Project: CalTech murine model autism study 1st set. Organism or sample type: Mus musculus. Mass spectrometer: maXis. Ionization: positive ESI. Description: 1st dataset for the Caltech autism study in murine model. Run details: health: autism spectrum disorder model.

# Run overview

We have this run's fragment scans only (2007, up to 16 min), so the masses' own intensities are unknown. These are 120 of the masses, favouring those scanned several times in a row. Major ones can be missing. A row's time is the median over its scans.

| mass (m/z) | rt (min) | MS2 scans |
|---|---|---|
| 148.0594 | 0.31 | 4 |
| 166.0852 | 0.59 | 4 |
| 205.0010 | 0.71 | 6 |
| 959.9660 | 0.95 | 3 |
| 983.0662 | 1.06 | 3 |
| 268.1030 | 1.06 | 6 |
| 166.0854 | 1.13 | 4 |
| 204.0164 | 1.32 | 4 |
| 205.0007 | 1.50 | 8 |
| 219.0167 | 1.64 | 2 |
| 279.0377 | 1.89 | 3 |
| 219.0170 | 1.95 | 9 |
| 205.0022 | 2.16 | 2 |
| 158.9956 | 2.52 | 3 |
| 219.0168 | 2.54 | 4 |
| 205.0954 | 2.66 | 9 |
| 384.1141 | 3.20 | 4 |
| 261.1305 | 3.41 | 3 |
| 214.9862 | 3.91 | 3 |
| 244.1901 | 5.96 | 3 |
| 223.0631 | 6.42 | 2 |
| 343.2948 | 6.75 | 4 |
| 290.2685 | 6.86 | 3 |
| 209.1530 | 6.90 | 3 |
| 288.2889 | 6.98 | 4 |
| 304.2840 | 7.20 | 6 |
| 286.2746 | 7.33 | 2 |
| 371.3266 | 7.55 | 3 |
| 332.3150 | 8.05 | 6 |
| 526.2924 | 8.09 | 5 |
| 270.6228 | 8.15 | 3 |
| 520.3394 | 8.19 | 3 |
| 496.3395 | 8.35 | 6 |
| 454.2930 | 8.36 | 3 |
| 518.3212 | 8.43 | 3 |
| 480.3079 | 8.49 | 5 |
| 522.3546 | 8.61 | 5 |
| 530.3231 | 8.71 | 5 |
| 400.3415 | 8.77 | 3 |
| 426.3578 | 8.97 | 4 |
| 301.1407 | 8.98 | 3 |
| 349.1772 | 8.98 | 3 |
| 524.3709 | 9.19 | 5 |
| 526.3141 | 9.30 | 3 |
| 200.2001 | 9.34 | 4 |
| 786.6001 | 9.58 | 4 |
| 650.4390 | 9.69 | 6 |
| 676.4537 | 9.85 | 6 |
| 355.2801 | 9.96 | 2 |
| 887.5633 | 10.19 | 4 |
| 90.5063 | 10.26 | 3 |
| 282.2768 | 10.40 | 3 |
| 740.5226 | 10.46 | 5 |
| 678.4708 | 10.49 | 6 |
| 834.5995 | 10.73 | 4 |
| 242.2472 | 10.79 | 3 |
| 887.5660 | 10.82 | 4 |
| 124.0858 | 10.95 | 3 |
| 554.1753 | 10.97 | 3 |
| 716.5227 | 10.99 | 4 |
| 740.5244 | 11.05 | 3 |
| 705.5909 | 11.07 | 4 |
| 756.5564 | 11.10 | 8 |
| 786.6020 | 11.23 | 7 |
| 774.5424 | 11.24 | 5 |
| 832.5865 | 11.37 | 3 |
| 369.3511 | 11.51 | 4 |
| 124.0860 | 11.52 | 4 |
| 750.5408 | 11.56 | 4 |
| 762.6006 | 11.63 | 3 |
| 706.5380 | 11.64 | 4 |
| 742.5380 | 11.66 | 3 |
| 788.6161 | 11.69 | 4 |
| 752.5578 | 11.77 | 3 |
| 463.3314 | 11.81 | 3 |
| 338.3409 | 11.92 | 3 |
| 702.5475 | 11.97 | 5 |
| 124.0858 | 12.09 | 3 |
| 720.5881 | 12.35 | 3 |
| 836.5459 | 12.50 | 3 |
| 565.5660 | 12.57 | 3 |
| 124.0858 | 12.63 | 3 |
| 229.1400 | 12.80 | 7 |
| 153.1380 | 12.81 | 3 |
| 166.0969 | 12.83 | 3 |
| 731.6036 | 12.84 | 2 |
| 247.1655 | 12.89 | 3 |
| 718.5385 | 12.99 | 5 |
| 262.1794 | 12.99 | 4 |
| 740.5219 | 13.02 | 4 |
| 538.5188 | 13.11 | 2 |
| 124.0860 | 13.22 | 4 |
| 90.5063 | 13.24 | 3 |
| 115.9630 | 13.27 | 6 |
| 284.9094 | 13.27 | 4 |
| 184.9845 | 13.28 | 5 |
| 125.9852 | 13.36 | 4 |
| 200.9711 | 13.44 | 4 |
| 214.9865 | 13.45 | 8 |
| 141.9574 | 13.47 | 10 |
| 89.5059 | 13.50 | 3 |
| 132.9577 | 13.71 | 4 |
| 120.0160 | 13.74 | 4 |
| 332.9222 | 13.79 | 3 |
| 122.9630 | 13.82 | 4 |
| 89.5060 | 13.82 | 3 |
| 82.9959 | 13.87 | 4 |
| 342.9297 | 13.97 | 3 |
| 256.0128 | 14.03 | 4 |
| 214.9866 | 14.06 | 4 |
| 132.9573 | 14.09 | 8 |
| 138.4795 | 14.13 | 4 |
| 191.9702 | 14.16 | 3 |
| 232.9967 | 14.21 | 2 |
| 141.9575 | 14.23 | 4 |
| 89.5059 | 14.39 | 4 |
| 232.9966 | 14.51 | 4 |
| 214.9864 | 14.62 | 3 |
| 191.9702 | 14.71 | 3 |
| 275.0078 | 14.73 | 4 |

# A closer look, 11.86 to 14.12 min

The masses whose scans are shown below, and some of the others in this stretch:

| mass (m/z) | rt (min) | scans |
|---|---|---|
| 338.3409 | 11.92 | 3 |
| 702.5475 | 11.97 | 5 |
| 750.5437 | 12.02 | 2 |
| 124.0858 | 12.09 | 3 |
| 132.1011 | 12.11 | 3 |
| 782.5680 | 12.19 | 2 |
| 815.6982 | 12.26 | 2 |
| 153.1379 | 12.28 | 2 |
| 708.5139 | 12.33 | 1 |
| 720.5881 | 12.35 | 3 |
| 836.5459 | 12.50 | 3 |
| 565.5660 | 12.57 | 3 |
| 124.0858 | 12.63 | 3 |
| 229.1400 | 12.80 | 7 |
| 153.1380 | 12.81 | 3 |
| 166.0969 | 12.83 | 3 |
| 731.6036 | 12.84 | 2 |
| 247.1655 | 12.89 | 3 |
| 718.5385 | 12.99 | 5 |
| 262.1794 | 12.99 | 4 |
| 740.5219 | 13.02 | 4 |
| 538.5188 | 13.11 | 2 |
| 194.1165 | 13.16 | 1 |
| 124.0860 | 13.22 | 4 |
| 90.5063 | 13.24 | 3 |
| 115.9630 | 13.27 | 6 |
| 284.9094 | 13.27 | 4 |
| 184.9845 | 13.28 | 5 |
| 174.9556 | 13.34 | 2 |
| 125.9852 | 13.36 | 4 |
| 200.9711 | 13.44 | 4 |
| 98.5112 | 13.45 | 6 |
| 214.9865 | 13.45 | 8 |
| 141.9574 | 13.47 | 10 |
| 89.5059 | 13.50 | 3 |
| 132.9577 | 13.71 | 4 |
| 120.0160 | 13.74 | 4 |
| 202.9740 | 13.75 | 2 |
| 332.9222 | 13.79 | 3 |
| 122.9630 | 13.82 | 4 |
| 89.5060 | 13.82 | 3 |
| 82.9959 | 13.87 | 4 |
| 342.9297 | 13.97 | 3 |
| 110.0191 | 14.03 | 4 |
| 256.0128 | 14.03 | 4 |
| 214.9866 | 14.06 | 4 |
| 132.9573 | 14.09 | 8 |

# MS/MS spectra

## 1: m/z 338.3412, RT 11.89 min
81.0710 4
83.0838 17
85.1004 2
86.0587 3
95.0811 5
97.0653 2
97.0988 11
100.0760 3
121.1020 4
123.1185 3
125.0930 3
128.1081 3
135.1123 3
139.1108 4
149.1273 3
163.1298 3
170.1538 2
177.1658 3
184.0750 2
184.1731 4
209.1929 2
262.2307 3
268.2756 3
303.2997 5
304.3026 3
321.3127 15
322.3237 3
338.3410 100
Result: The ion is C22H44NO+. This scan alone may not settle the call.

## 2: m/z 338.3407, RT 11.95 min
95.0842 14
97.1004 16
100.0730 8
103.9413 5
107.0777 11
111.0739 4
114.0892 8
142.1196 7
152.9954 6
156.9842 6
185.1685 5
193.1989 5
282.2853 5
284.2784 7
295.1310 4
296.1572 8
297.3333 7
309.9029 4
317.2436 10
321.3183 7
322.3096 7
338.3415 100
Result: C22H44NO+; most likely C22H43NO as [M+H]+. No structure assigned.

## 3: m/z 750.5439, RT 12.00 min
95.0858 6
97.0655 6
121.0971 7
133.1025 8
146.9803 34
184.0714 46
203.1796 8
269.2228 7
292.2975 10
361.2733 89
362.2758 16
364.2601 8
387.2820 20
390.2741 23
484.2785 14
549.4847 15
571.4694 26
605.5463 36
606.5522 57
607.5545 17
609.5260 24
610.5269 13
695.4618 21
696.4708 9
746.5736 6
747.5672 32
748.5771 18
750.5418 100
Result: Ion formula probably C43H77NO7P+.
Annotated peaks:
750.5418 C43H77NO7P+ (precursor)
610.5269 C37H73NO3P+
609.5260 C41H69O3+
605.5463 C39H73O4+
571.4694 C37H63O4+
549.4847 C35H65O4+
484.2785 C25H43NO6P+
390.2741 C20H41NO4P+
361.2733 C23H37O3+
292.2975 C20H38N+
203.1796 C15H23+
184.0714 C5H15NO4P+
97.0655 C6H9O+
95.0858 C7H11+

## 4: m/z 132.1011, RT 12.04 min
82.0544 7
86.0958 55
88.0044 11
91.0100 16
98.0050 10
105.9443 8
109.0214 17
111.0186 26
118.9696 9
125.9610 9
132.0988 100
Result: Mass differences fit CH2O2 to 86.0958.

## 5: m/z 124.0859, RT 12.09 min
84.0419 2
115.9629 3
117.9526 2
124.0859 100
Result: Ion formula probably C6H10N3+. This scan alone may not settle the call.

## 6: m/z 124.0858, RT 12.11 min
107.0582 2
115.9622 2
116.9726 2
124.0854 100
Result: Ion formula probably C6H10N3+. This scan alone may not settle the call.

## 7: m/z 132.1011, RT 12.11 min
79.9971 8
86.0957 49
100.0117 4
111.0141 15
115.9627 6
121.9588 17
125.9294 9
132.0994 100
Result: Mass differences fit CH2O2 to 86.0957.

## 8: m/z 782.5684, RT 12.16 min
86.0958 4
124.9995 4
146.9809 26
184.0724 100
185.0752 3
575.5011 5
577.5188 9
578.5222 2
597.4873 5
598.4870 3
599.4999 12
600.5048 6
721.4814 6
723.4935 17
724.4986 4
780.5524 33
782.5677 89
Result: Ion formula probably C44H81NO8P+. Class: Glycerophospholipids.
Annotated peaks:
782.5677 C44H81NO8P+ (precursor)
723.4935 C41H72O8P+ (loss of C3H9N)
599.4999 C39H67O4+
577.5188 C37H69O4+
575.5011 C37H67O4+
184.0724 C5H15NO4P+
124.9995 C2H6O4P+

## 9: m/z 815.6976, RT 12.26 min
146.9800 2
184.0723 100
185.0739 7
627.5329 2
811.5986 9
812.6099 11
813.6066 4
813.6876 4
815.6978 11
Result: C47H96N2O6P+; most likely C47H95N2O6P as [M+H]+. No structure assigned. This scan alone may not settle the call.
Annotated peaks:
815.6978 C47H96N2O6P+ (precursor)
184.0723 C5H15NO4P+

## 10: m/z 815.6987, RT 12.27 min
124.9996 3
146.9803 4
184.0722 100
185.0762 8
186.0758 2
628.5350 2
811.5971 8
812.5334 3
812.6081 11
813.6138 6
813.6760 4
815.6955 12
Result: C47H96N2O6P+; most likely C47H95N2O6P as [M+H]+. No structure assigned. This scan alone may not settle the call.
Annotated peaks:
815.6955 C47H96N2O6P+ (precursor)
184.0722 C5H15NO4P+

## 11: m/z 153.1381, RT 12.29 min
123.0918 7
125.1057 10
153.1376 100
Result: Ion formula probably C9H17N2+. This scan alone may not settle the call.
Annotated peaks:
153.1376 C9H17N2+ (precursor)
125.1057 C7H13N2+ (loss of C2H4)
123.0918 C7H11N2+ (loss of C2H6)

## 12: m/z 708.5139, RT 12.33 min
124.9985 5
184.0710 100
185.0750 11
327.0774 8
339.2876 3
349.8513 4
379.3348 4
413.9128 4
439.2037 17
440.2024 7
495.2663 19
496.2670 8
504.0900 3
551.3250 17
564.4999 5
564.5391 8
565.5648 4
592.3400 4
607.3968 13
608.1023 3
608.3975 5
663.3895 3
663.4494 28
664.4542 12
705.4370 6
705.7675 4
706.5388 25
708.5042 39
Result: Ion formula probably C37H75NO9P+. This scan alone may not settle the call.
Annotated peaks:
607.3968 C31H60O9P+
495.2663 C23H44O9P+
440.2024 C18H35NO9P+
124.9985 C2H6O4P+

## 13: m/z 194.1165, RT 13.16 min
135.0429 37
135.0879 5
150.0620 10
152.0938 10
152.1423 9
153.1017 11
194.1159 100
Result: Ion formula probably C11H16NO2+.

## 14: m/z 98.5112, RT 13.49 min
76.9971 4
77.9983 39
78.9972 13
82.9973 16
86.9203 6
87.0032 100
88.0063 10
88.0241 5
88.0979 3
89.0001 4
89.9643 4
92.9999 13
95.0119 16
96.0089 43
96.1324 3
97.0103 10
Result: Unassigned.

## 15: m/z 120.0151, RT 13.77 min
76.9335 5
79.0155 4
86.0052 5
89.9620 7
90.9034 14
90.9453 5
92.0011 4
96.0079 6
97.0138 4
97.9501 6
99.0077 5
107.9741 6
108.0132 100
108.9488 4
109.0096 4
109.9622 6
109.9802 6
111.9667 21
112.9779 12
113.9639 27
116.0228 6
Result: No confident match or formula.

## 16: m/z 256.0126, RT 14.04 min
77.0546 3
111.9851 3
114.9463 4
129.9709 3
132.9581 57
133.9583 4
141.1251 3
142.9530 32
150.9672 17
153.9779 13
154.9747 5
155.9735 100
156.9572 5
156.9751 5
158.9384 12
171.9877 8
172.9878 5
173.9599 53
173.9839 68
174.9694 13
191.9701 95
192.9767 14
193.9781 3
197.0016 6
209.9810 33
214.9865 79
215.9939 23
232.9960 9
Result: Reads as inorganic or metal-containing ion.

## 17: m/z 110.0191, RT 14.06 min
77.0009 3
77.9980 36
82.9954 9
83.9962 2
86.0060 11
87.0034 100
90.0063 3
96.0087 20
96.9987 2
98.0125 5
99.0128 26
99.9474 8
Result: Reads as inorganic or metal-containing ion.

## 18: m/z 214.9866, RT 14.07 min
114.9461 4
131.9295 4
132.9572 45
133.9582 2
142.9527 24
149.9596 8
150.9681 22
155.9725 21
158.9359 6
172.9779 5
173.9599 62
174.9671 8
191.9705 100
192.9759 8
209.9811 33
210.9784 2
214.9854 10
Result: Reads as inorganic or metal-containing ion.

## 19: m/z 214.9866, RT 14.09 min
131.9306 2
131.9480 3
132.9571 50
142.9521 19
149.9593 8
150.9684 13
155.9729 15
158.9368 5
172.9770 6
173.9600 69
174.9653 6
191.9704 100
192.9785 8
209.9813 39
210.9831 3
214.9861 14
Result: Reads as inorganic or metal-containing ion.

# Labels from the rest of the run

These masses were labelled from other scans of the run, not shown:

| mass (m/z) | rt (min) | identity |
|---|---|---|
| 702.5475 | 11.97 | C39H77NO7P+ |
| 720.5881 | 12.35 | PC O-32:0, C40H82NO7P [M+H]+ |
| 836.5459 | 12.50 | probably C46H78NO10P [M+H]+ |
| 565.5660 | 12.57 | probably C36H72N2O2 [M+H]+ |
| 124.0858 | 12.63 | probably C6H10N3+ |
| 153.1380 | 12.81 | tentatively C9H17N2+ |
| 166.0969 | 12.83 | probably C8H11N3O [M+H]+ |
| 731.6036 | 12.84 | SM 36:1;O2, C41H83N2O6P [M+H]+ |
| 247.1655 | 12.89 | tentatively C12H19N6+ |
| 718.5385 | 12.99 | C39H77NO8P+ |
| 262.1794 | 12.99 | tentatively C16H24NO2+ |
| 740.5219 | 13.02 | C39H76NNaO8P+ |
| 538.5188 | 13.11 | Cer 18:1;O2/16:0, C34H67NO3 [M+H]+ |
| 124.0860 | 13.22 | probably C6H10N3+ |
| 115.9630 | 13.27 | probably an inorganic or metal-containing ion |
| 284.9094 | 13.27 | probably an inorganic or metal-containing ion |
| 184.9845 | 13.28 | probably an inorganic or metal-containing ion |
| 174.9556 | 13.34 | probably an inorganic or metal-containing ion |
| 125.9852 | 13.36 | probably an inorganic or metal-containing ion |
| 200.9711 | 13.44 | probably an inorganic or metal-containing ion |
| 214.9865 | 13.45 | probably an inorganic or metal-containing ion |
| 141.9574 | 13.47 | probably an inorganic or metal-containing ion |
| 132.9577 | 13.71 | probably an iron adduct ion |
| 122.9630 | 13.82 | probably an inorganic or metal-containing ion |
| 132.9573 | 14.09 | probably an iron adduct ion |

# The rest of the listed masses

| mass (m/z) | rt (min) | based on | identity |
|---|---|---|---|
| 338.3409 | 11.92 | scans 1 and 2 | probably C22H43NO [M+H]+ |
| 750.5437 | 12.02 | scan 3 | tentatively C43H77NO7P+ |
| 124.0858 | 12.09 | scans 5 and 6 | tentatively C6H10N3+ |
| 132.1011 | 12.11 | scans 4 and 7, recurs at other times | unlabelled (perhaps background, or a peak's tail) |
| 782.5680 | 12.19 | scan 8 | tentatively C44H81NO8P+ |
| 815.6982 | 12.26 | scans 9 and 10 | probably C47H95N2O6P [M+H]+ |
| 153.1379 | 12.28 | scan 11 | tentatively C9H17N2+ |
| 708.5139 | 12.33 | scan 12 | tentatively C37H75NO9P+ |
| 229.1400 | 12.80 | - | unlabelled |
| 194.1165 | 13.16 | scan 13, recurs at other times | tentatively C11H16NO2+ (perhaps background, or a peak's tail) |
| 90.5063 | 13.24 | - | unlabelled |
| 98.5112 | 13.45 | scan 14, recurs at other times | unlabelled (perhaps background, or a peak's tail) |
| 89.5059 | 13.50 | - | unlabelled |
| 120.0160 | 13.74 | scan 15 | unlabelled |
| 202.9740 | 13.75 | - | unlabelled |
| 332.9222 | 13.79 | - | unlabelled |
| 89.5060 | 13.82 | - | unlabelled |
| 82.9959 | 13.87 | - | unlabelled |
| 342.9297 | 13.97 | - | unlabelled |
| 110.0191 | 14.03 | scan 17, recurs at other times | probably an inorganic or metal-containing ion (perhaps background, or a peak's tail) |
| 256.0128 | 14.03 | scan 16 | probably an inorganic or metal-containing ion |
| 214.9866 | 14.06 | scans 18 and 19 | probably an inorganic or metal-containing ion |